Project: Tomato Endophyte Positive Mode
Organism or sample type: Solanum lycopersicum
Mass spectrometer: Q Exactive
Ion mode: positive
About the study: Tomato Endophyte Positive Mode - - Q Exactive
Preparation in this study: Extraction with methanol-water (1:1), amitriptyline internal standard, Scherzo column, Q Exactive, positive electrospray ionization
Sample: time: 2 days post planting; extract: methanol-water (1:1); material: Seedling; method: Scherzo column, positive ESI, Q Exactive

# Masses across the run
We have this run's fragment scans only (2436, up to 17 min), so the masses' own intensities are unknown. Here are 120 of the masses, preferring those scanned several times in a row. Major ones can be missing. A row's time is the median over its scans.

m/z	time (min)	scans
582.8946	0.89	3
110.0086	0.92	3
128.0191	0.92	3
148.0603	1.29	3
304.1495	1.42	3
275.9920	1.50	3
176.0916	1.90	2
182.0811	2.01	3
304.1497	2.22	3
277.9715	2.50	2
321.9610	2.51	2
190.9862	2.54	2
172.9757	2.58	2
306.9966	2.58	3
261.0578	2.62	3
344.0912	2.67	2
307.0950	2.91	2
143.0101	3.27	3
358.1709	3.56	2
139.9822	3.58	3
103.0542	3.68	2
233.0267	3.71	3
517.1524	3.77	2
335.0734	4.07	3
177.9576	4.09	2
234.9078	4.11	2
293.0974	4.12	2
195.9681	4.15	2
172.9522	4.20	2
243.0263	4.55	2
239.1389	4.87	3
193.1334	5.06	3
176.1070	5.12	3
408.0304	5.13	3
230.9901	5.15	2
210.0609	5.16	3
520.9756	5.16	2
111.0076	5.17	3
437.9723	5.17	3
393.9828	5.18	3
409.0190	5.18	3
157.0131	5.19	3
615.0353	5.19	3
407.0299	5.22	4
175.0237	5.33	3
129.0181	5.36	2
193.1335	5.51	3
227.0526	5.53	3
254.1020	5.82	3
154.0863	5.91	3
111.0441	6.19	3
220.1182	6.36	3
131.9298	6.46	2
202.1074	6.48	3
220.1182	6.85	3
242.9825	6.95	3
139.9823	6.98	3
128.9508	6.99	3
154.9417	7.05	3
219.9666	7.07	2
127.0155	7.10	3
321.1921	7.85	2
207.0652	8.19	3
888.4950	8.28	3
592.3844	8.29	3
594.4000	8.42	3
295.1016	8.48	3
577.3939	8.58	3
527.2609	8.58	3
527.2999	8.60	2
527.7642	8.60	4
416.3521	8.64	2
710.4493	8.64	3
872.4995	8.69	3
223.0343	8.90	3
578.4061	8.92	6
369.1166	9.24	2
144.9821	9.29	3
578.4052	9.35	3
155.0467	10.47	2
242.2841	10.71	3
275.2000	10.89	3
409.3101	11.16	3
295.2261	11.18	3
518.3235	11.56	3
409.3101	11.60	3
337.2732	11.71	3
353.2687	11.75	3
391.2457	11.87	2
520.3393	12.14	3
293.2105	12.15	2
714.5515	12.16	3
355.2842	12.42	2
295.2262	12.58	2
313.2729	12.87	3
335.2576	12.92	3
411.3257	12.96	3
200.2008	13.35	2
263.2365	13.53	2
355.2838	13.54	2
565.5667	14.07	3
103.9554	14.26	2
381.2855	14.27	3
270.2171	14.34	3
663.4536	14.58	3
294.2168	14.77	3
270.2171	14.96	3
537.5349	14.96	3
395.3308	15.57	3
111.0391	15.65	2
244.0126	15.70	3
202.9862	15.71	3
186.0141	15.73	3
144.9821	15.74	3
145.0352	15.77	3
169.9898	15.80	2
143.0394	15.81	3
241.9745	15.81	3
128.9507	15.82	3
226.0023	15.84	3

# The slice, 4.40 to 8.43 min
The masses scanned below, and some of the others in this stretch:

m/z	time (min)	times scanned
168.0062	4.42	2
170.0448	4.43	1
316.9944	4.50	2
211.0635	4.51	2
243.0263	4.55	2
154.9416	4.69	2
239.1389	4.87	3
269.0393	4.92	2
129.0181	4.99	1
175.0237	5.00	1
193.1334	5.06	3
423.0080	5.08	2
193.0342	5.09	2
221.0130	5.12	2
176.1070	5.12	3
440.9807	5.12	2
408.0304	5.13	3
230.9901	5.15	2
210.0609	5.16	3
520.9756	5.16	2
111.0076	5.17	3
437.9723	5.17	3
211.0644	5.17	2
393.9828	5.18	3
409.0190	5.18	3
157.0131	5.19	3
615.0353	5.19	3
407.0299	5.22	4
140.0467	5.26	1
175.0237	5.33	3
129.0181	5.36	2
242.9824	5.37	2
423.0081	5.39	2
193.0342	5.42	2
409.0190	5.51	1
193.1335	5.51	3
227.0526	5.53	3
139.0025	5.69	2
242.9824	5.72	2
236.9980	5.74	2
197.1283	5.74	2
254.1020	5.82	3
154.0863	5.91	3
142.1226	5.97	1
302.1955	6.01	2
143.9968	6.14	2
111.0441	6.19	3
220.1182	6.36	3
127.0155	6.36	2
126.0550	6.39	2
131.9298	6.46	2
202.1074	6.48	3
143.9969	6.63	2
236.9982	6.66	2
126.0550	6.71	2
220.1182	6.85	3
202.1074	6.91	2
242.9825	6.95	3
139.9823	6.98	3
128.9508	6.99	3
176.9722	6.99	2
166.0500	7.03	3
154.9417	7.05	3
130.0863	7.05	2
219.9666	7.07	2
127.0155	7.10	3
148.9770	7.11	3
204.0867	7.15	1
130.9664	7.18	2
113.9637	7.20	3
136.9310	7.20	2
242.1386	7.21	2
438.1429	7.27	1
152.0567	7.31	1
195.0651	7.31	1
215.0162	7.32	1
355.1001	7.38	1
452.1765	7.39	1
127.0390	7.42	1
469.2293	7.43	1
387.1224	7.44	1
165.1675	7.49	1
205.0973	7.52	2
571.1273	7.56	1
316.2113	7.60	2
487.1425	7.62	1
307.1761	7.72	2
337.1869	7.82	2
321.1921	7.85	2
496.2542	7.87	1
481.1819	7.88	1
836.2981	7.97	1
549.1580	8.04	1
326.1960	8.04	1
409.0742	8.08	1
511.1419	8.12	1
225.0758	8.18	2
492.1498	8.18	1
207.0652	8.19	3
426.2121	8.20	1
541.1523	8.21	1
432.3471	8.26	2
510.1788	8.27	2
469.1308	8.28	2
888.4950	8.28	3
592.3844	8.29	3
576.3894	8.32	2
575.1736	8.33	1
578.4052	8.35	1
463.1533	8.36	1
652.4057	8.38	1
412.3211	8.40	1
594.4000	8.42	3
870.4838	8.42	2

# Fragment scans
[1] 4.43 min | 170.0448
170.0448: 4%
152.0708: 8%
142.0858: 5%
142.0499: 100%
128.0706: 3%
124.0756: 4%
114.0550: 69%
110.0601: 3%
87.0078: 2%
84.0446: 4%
Ion formula C7H8NO4+; adduct and structure open. (p = 1.00).
Structure candidates, most likely first:
Macpca, O=C(O)CC(=O)NC1(C(=O)O)CC1 as [M+H-H2O]+ (0.22)
CC(O)C(NC(=O)CC(=O)O)C(=O)O as [M+H-2H2O]+ (in silico) (0.04)
none of these (0.74)
Assigned peaks:
170.0448 C7H8NO4+ precursor
142.0499 C6H8NO3+ (loss of CO)
114.0550 C5H8NO2+ (loss of C2O2)

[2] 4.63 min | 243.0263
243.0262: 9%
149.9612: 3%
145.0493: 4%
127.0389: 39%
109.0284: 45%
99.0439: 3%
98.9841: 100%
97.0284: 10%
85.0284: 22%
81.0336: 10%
Ion formula C6H12O8P+; adduct and structure open. (p = 1.00). Likely class: Organooxygen compounds.
Assigned peaks:
243.0262 C6H12O8P+ precursor
145.0493 C6H9O4+ (loss of H3PO4)
127.0389 C6H7O3+
109.0284 C6H5O2+
98.9841 H4O4P+ (loss of C6H8O4)
97.0284 C5H5O2+
85.0284 C4H5O2+ (loss of C2H7O6P)
81.0336 C5H5O+

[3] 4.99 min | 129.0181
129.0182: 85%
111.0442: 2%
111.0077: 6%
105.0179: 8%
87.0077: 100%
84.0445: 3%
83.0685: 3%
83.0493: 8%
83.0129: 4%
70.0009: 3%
Ion formula probably C5H5O4+. (p = 0.79).
Assigned peaks:
129.0182 C5H5O4+ precursor
111.0077 C5H3O3+ (loss of H2O)
87.0077 C3H3O3+ (loss of C2H2O)

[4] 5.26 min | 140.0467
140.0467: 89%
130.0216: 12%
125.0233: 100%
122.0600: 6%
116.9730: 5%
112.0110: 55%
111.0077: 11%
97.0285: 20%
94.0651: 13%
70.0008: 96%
Ion formula C3H11NO3P+; adduct and structure open.

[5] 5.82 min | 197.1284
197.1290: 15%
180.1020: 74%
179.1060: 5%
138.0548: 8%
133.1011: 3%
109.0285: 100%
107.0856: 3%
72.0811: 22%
Tentatively N-(4-aminobutyl)-2-methylfuran-3-carboxamide, Cc1occc1C(=O)NCCCCN or a related isomer (C10H16N2O2, [M+H]+). (p = 0.51). Likely class: Furans.
Structure candidates for C10H16N2O2 [M+H]+, most likely first:
N-(4-aminobutyl)-2-methylfuran-3-carboxamide, Cc1occc1C(=O)NCCCCN (0.42)
N-(4-aminobutyl)-5-methylfuran-3-carboxamide, Cc1cc(C(=O)NCCCCN)co1 (0.17)
none of these (0.41)
Assigned peaks:
197.1290 C10H17N2O2+ precursor
180.1020 C10H14NO2+ (loss of NH3)
138.0548 C7H8NO2+ (loss of C3H9N)
109.0285 C6H5O2+ (loss of C4H12N2)
72.0811 C4H10N+ (loss of C6H7NO2)

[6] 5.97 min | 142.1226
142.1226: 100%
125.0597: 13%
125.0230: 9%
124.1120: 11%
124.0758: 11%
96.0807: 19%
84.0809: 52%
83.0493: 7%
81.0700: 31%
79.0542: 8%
C8H16NO+; most likely C8H15NO as [M+H]+. No structure assigned. (p = 0.70).
Structure candidates for C8H15NO [M+H]+, most likely first:
Hygrine, CC(=O)CC1CCCN1C (0.25)
Pelletierine, CC(=O)CC1CCCCN1 (0.10)
none of these (0.65)
Assigned peaks:
142.1226 C8H16NO+ precursor
124.1120 C8H14N+ (loss of H2O)
96.0807 C6H10N+ (loss of C2H6O)
84.0809 C5H10N+ (loss of C3H6O)
83.0493 C5H7O+ (loss of C3H9N)
81.0700 C6H9+ (loss of C2H7NO)
79.0542 C6H7+

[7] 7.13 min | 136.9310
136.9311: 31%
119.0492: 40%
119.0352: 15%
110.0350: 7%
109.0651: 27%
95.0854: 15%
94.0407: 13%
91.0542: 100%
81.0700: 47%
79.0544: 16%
No annotation.

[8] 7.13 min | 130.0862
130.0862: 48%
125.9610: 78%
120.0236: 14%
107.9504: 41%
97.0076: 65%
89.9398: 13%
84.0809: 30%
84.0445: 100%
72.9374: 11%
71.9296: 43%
C6H12NO2+; most likely C6H11NO2 as [M+H]+. No structure assigned. Some main peaks are unassigned, so the spectrum may be mixed.

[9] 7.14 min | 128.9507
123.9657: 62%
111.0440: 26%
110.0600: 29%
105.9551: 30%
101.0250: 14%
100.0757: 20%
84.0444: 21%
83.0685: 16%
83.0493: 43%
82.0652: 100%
Unknown.

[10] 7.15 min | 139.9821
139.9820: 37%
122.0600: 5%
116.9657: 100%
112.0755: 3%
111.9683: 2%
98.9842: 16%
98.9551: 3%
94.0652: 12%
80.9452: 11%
Likely inorganic or metal-containing ion. A better scan would help confirm this. (p = 0.78)

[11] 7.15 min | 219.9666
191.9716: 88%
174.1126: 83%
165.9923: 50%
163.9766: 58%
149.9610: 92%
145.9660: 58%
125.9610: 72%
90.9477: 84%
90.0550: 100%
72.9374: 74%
Likely inorganic or metal-containing ion. (p = 0.80)

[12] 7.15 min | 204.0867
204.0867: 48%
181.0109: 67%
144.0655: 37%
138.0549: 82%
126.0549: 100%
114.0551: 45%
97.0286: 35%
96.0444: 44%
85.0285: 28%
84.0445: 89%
Likely N-acetylglucosamine, CC(=O)NC1C(O)OC(CO)C(O)C1O or a close isomer (C8H15NO6, [M+H-H2O]+). (p = 0.76). Likely class: Organooxygen compounds.
Structure candidates, most likely first:
N-acetylglucosamine, CC(=O)NC1C(O)OC(CO)C(O)C1O as [M+H-H2O]+ (0.38)
N-Acetyl-D-Mannosamine, CC(=O)NC(C=O)C(O)C(O)C(O)CO as [M+H-H2O]+ (0.08)
CC1=NC2C(O1)OC(CO)C(O)C2O as [M+H]+ (0.05)
CC(=O)NC1C(O)C(O)OC(CO)C1O as [M+H-H2O]+ (0.03)
none of these (0.46)
Assigned peaks:
204.0867 C8H14NO5+ precursor
144.0655 C6H10NO3+ (loss of C2H4O2)
138.0549 C7H8NO2+
126.0549 C6H8NO2+ (loss of C2H6O3)
114.0551 C5H8NO2+ (loss of C3H6O3)
97.0286 C5H5O2+ (loss of C3H9NO3)
96.0444 C5H6NO+ (loss of C3H8O4)
85.0285 C4H5O2+ (loss of C4H9NO3)
84.0445 C4H6NO+ (loss of C4H8O4)

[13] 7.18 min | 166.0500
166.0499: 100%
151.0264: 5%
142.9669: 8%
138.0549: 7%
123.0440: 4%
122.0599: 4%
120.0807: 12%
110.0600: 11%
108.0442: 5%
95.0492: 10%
C8H8NO3+; most likely C8H7NO3 as [M+H]+. No structure assigned. (p = 0.88).
Structure candidates for C8H7NO3 [M+H]+, most likely first:
Coixol, COc1ccc2nc(O)oc2c1 (0.46)
5-methoxy-3H-1,3-benzoxazol-2-one, COc1ccc2oc(=O)[nH]c2c1 (0.11)
none of these (0.43)
Assigned peaks:
166.0499 C8H8NO3+ precursor
151.0264 C7H5NO3+•
138.0549 C7H8NO2+ (loss of CO)
123.0440 C7H7O2+ (loss of HNCO)
122.0599 C7H8NO+ (loss of CO2)
110.0600 C6H8NO+ (loss of C2O2)
108.0442 C6H6NO+ (loss of C2H2O2)
95.0492 C6H7O+ (loss of C2HNO2)

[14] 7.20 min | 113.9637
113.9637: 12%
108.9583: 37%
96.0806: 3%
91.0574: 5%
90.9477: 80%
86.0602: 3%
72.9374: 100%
Likely iron adduct ion: FeC2H4NO+. (p = 0.97)

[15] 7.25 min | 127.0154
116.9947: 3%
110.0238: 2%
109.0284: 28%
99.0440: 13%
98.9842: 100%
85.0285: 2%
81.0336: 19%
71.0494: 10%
Likely Ethyl dihydrogen phosphate, CCOP(=O)(O)O (C2H7O4P, [M+H]+). (p = 0.79).
Structure candidates for C2H7O4P [M+H]+, most likely first:
Ethyl dihydrogen phosphate, CCOP(=O)(O)O (0.79)
none of these (0.21)
Assigned peaks:
98.9842 H4O4P+ (loss of C2H4)

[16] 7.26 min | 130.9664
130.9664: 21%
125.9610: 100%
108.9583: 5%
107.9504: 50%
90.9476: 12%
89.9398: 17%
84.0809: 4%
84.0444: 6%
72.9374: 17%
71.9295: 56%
Likely inorganic or metal-containing ion. (p = 0.80)

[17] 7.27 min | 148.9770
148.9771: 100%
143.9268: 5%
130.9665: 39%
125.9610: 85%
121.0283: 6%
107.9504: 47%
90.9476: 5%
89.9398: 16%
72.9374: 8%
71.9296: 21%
Likely iron adduct ion: FeC2H7NO3+. (p = 0.97)

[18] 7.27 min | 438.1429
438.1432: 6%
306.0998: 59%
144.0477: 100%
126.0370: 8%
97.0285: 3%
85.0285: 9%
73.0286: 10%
Ion formula probably C15H29NNaO10S+. Another ion of the same compound would help confirm this. (p = 0.51).
Assigned peaks:
438.1432 C15H29NNaO10S+ precursor
144.0477 C6H10NOS+
126.0370 C6H8NS+
85.0285 C4H5O2+
73.0286 C3H5O2+

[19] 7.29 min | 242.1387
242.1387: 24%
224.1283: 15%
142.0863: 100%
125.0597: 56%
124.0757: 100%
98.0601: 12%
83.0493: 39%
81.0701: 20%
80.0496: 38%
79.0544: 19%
C12H20NO4+; most likely C12H19NO4 as [M+H]+. No structure assigned. (p = 0.87).
Assigned peaks:
242.1387 C12H20NO4+ precursor
224.1283 C12H18NO3+ (loss of H2O)
142.0863 C7H12NO2+ (loss of C5H8O2)
125.0597 C7H9O2+ (loss of C5H11NO2)
124.0757 C7H10NO+ (loss of C5H10O3)
98.0601 C5H8NO+ (loss of C7H12O3)
83.0493 C5H7O+ (loss of C7H13NO3)
81.0701 C6H9+ (loss of C6H11NO4)
80.0496 C5H6N+ (loss of C7H14O4)
79.0544 C6H7+ (loss of C6H13NO4)

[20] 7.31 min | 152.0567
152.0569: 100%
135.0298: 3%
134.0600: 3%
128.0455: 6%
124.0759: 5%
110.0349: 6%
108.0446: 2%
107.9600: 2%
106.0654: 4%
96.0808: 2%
Ion formula C5H6N5O+; adduct and structure open.

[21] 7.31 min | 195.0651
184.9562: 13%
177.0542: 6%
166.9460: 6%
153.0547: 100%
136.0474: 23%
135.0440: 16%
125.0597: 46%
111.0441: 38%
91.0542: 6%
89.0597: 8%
Tentatively Vanillin acetate, COc1cc(C=O)ccc1OC(C)=O or a related isomer (C10H10O4, [M+H]+). (p = 0.53).
Structure candidates for C10H10O4 [M+H]+, most likely first:
Vanillin acetate, COc1cc(C=O)ccc1OC(C)=O (0.37)
(5-formyl-2-methoxyphenyl) acetate, COc1ccc(C=O)cc1OC(C)=O (0.07)
none of these (0.56)
Assigned peaks:
177.0542 C10H9O3+ (loss of H2O)
153.0547 C8H9O3+ (loss of C2H2O)
135.0440 C8H7O2+ (loss of C2H4O2)
125.0597 C7H9O2+ (loss of C3H2O2)
111.0441 C6H7O2+ (loss of C4H4O2)
91.0542 C7H7+ (loss of C3H4O4)

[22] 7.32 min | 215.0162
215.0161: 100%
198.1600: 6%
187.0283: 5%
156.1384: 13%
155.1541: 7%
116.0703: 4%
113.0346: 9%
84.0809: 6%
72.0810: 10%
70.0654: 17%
Not annotated.

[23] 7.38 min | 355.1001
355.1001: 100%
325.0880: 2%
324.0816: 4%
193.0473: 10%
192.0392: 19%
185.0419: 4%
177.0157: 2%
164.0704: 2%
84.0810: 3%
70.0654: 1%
Mass differences fit C6H10O5 to 193.0473. Fragments with one fitting formula: 84.0810 C5H10N+, 70.0654 C4H8N+.

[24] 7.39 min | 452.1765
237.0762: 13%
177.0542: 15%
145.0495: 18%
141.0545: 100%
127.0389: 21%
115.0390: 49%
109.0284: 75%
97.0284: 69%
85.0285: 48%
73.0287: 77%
Ion formula C18H30NO12+; adduct and structure open. (p = 1.00). Likely class: Organooxygen compounds.
Assigned peaks:
237.0762 C12H13O5+
177.0542 C10H9O3+
145.0495 C6H9O4+
141.0545 C7H9O3+
127.0389 C6H7O3+
115.0390 C5H7O3+
109.0284 C6H5O2+
97.0284 C5H5O2+
85.0285 C4H5O2+
73.0287 C3H5O2+

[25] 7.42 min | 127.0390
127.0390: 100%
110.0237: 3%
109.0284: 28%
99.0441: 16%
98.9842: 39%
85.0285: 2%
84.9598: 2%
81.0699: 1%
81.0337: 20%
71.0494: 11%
Ion formula C6H7O3+; adduct and structure open. May be an in-source fragment. (p = 1.00).
Assigned peaks:
127.0390 C6H7O3+ precursor
109.0284 C6H5O2+ (loss of H2O)
99.0441 C5H7O2+ (loss of CO)
85.0285 C4H5O2+ (loss of C2H2O)
81.0337 C5H5O+ (loss of CH2O2)
71.0494 C4H7O+ (loss of C2O2)

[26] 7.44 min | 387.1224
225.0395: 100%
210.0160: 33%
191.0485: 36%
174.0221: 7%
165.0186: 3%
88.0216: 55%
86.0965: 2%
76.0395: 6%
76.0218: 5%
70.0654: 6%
Ion formula probably C16H23N2O7S+. Another ion of the same compound would help confirm this. (p = 0.64).
Assigned peaks:
225.0395 C10H9O6+ (loss of C6H14N2OS)
210.0160 C9H6O6+•
174.0221 C6H8NO3S+
88.0216 C3H6NS+
76.0395 C2H6NO2+
76.0218 C2H6NS+
70.0654 C4H8N+

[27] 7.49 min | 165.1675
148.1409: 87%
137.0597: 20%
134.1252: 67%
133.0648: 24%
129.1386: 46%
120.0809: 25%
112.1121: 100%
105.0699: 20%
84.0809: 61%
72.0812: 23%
Mass differences fit NH3 to 148.1409, CH5N to 134.1252.

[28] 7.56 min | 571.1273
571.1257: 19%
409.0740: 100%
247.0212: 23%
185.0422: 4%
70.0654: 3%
Mass differences fit C6H10O5 to 409.0740, C12H20O10 to 247.0212.

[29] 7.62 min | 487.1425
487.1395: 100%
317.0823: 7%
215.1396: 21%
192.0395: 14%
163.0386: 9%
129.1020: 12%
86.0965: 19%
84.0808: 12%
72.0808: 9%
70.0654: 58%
Mass differences fit C12H20O10 to 163.0386. Fragments with one fitting formula: 86.0965 C5H12N+, 84.0808 C5H10N+, 72.0808 C4H10N+, 70.0654 C4H8N+.

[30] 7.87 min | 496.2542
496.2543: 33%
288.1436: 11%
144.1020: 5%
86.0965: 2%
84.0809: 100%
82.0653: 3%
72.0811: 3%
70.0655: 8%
Ion formula probably C25H38NO9+. (p = 0.51).
Assigned peaks:
496.2543 C25H38NO9+ precursor
288.1436 C13H22NO6+
144.1020 C7H14NO2+
84.0809 C5H10N+
70.0655 C4H8N+

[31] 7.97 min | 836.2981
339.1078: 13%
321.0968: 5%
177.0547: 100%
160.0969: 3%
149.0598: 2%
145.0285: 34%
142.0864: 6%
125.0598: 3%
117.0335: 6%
Ion formula probably C36H50N7O12S2+. Another ion of the same compound would help confirm this. (p = 0.52).
Assigned peaks:
142.0864 C7H12NO2+
117.0335 C8H5O+

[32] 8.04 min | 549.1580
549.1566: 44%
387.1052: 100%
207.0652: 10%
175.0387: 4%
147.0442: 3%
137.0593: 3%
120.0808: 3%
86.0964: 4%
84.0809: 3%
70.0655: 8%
Ion formula probably C24H30NaO13+. (p = 0.81).
Assigned peaks:
549.1566 C24H30NaO13+ precursor
387.1052 C18H20NaO8+ (loss of C6H10O5)
207.0652 C11H11O4+
175.0387 C10H7O3+

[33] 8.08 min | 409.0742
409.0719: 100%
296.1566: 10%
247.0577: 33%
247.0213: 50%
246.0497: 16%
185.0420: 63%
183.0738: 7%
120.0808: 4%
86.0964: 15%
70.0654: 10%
Mass differences fit C6H10O5 to 247.0213. Fragments with one fitting formula: 120.0808 C8H10N+, 86.0964 C5H12N+, 70.0654 C4H8N+.

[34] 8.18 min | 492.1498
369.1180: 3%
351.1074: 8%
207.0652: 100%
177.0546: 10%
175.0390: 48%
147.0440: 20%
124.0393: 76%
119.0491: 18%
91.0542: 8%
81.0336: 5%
C23H26NO11+; most likely C23H25NO11 as [M+H]+. No structure assigned. (p = 0.98). Likely class: Cinnamic acids and derivatives.
Structure candidates for C23H25NO11 [M+H]+, most likely first:
COc1cc(C=CC(=O)OCC2OC(OC(=O)c3cccnc3)C(O)C(O)C2O)cc(OC)c1O (in silico) (0.21)
none of these (0.79)
Assigned peaks:
351.1074 C17H19O8+ (loss of C6H7NO3)
207.0652 C11H11O4+
177.0546 C10H9O3+
175.0390 C10H7O3+
147.0440 C9H7O2+
124.0393 C6H6NO2+
119.0491 C8H7O+
91.0542 C7H7+
81.0336 C5H5O+

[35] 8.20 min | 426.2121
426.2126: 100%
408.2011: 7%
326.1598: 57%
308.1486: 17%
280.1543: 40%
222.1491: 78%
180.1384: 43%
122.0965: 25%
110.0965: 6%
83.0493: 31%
C21H32NO8+; most likely C21H31NO8 as [M+H]+. No structure assigned. (p = 0.87).
Assigned peaks:
426.2126 C21H32NO8+ precursor
408.2011 C21H30NO7+ (loss of H2O)
326.1598 C16H24NO6+ (loss of C5H8O2)
308.1486 C16H22NO5+ (loss of C5H10O3)
280.1543 C15H22NO4+ (loss of C6H10O4)
222.1491 C13H20NO2+
180.1384 C11H18NO+
122.0965 C8H12N+
110.0965 C7H12N+
83.0493 C5H7O+

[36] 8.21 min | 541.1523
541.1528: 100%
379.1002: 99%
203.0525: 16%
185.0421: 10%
C22H30NaO14+; most likely C22H30O14 as [M+Na]+. No structure assigned. (p = 0.99). Likely class: Cinnamic acids and derivatives.
Assigned peaks:
541.1528 C22H30NaO14+ precursor
379.1002 C16H20NaO9+ (loss of C6H10O5)
203.0525 C6H12NaO6+
185.0421 C6H10NaO5+

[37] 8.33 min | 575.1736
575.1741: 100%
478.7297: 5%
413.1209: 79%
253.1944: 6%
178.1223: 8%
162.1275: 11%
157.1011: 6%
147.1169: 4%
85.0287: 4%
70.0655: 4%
Mass differences fit C6H10O5 to 413.1209. Fragments with one fitting formula: 162.1275 C11H16N+, 157.1011 C12H13+, 70.0655 C4H8N+.

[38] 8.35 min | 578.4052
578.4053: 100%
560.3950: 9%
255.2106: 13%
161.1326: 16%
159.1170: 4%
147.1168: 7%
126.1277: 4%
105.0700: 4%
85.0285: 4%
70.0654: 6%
C33H56NO7+; most likely C33H55NO7 as [M+H]+. No structure assigned. (p = 0.99). Likely class: Steroids and steroid derivatives.
Structure candidates for C33H55NO7 [M+H]+, most likely first:
CC1CCC2(NC1)OC1CC3C4CCC5CC(OC6OC(CO)C(O)C(O)C6O)CCC5(C)C4CCC3(C)C1C2C (0.46)
none of these (0.54)
Assigned peaks:
578.4053 C33H56NO7+ precursor
560.3950 C33H54NO6+ (loss of H2O)
255.2106 C19H27+
161.1326 C12H17+
159.1170 C12H15+
147.1168 C11H15+
126.1277 C8H16N+
105.0700 C8H9+
85.0285 C4H5O2+
70.0654 C4H8N+

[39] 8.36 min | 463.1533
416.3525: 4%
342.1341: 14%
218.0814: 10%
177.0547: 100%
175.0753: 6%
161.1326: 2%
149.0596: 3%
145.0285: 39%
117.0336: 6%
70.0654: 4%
C22H27N2O7S+; most likely C22H26N2O7S as [M+H]+. No structure assigned. (p = 0.92).
Structure candidates for C22H26N2O7S [M+H]+, most likely first:
COc1cc(C=CC(=O)NCC(SCC(N)C(=O)O)c2ccc(O)c(OC)c2)ccc1O (in silico) (0.14)
none of these (0.86)
Assigned peaks:
342.1341 C19H20NO5+ (loss of C3H7NO2S)
218.0814 C12H12NO3+
177.0547 C10H9O3+
175.0753 C11H11O2+
145.0285 C9H5O2+
117.0336 C8H5O+

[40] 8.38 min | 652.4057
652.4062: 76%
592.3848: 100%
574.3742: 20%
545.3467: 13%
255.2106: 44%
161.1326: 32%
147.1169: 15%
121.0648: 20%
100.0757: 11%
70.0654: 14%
C35H58NO10+; most likely C35H57NO10 as [M+H]+. No structure assigned. (p = 0.94). Likely class: Steroids and steroid derivatives.
Structure candidates for C35H57NO10 [M+H]+, most likely first:
CC(=O)OC1CC(CO)CNC12OC1CC3C4CCC5CC(OC6OC(CO)C(O)C(O)C6O)CCC5(C)C4CCC3(C)C1C2C (in silico) (0.11)
none of these (0.89)
Assigned peaks:
652.4062 C35H58NO10+ precursor
592.3848 C33H54NO8+ (loss of C2H4O2)
574.3742 C33H52NO7+ (loss of C2H6O3)
545.3467 C32H49O7+ (loss of C3H9NO3)
255.2106 C19H27+
161.1326 C12H17+
147.1169 C11H15+
121.0648 C8H9O+
100.0757 C5H10NO+
70.0654 C4H8N+

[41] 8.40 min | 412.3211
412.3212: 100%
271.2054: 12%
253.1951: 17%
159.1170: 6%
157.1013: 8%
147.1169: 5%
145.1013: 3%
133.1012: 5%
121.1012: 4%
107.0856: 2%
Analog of Solasodine (CC1CCC2(NC1)OC1CC3C4CC=C5CC(O)CCC5(C)C4CCC3(C)C1C2C); mass difference -2.0157, -H2. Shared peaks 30, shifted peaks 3. That gives C27H41NO2 ([M+H]+). Suggests two fewer hydrogens (one more ring or double bond). The link is tentative.
Assigned peaks:
412.3212 C27H42NO2+ precursor
271.2054 C19H27O+ (loss of C8H15NO)
253.1951 C19H25+ (loss of C8H17NO2)
159.1170 C12H15+
157.1013 C12H13+
147.1169 C11H15+
145.1013 C11H13+
133.1012 C10H13+
121.1012 C9H13+
107.0856 C8H11+

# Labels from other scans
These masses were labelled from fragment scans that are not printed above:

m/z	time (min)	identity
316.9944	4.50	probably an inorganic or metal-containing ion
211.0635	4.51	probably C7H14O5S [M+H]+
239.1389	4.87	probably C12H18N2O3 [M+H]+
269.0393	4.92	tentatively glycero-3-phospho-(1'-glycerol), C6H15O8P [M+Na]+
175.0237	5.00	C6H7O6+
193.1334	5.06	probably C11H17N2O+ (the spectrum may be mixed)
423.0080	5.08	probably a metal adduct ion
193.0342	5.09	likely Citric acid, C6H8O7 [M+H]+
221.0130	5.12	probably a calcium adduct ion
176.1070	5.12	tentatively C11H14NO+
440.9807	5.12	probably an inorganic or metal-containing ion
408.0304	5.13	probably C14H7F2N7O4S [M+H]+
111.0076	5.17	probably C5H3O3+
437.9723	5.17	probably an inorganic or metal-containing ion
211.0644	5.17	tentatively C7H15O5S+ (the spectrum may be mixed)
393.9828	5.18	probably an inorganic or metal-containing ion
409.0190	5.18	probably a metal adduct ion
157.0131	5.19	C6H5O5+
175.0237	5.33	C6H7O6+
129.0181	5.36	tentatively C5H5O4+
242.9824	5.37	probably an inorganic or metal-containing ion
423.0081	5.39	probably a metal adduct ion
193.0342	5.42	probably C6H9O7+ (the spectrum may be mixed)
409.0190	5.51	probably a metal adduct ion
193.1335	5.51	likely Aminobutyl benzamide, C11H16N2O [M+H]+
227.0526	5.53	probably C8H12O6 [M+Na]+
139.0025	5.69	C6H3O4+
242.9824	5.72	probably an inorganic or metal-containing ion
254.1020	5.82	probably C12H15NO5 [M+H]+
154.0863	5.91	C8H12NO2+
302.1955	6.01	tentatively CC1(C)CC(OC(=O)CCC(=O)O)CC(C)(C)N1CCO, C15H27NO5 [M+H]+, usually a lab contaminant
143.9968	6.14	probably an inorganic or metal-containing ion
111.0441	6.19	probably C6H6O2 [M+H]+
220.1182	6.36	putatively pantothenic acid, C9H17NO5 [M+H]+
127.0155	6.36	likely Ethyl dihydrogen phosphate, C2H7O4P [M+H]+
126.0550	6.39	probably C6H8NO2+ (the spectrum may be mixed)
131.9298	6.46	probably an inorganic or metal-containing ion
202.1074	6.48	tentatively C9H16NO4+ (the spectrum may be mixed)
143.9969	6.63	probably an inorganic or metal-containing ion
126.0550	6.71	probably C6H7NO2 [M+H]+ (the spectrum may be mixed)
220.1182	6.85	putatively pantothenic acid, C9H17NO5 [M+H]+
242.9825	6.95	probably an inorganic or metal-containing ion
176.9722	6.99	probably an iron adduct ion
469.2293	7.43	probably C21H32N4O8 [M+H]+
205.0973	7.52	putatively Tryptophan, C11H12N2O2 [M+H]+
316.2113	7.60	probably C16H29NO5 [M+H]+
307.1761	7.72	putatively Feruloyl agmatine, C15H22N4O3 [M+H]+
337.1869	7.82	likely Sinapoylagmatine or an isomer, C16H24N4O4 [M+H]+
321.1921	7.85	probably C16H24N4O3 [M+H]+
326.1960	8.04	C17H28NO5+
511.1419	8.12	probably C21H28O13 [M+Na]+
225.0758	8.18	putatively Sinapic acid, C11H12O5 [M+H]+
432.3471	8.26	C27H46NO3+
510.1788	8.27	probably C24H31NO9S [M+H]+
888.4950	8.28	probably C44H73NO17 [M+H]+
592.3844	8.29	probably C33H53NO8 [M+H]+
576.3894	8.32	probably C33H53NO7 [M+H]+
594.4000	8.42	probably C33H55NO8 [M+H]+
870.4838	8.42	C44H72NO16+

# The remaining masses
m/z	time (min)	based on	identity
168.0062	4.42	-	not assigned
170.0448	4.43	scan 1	C7H8NO4+
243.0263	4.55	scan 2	C6H12O8P+
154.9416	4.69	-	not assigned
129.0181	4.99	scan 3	tentatively C5H5O4+
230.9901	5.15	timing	probably [M+K]+ of the molecule that gives 193.0342 (likely Citric acid)
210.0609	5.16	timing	probably [M+NH4]+ of the molecule that gives 193.0342 (likely Citric acid)
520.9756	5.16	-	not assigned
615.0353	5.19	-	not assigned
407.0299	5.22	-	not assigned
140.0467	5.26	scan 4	probably C3H11NO3P+
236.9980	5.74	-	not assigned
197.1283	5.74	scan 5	tentatively N-(4-aminobutyl)-2-methylfuran-3-carboxamide or an isomer, C10H16N2O2 [M+H]+
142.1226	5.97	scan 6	probably C8H15NO [M+H]+
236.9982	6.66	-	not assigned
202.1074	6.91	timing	probably [M+H-H2O]+ of the molecule that gives 220.1182 (putatively pantothenic acid)
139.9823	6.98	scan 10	probably an inorganic or metal-containing ion
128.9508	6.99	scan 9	not assigned
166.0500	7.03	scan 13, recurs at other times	probably C8H7NO3 [M+H]+ (perhaps background, or a peak's tail)
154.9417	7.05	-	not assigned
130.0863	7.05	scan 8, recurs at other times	probably C6H11NO2 [M+H]+ (the spectrum may be mixed) (perhaps background, or a peak's tail)
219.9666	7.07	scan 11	probably an inorganic or metal-containing ion
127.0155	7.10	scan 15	likely Ethyl dihydrogen phosphate, C2H7O4P [M+H]+
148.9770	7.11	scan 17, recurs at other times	probably an iron adduct ion (perhaps background, or a peak's tail)
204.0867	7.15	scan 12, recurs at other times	likely N-acetylglucosamine or an isomer, C8H15NO6 [M+H-H2O]+ (perhaps background, or a peak's tail)
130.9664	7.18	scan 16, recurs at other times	probably an inorganic or metal-containing ion (perhaps background, or a peak's tail)
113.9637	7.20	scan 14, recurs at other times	probably an iron adduct ion (perhaps background, or a peak's tail)
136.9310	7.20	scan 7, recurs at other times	not assigned (perhaps background, or a peak's tail)
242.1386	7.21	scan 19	probably C12H19NO4 [M+H]+
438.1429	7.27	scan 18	tentatively C15H29NNaO10S+
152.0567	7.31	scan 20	probably C5H6N5O+
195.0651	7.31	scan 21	tentatively Vanillin acetate or an isomer, C10H10O4 [M+H]+
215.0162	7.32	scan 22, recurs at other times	not assigned (perhaps background, or a peak's tail)
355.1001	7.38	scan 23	not assigned
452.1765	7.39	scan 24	C18H30NO12+
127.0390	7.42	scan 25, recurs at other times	C6H7O3+ (perhaps background, or a peak's tail)
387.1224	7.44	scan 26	tentatively C16H23N2O7S+
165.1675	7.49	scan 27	not assigned
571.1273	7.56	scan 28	not assigned
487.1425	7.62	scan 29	not assigned
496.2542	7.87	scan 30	tentatively C25H38NO9+
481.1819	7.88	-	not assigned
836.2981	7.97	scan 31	tentatively C36H50N7O12S2+
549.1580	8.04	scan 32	tentatively C24H30NaO13+
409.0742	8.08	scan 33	not assigned
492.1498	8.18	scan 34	probably C23H25NO11 [M+H]+
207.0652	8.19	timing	probably [M+H-H2O]+ of the molecule that gives 225.0758 (putatively Sinapic acid)
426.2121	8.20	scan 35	probably C21H31NO8 [M+H]+
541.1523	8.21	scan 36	probably C22H30O14 [M+Na]+
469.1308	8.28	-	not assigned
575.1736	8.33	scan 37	not assigned
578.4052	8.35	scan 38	probably C33H55NO7 [M+H]+
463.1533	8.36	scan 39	probably C22H26N2O7S [M+H]+
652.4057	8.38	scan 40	probably C35H57NO10 [M+H]+
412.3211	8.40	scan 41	probably C27H41NO2 [M+H]+

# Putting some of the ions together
- At 5.09 min, 3 masses probably come from one molecule, likely Citric acid (C6H8O7): 193.0342 [M+H]+, 210.0609 [M+NH4]+ and 230.9901 [M+K]+.
- At 6.85 min, 2 masses probably come from one molecule, putatively pantothenic acid (C9H17NO5): 220.1182 [M+H]+ and 202.1074 [M+H-H2O]+.
- At 8.18 min, 2 masses probably come from one molecule, putatively Sinapic acid (C11H12O5): 225.0758 [M+H]+ and 207.0652 [M+H-H2O]+.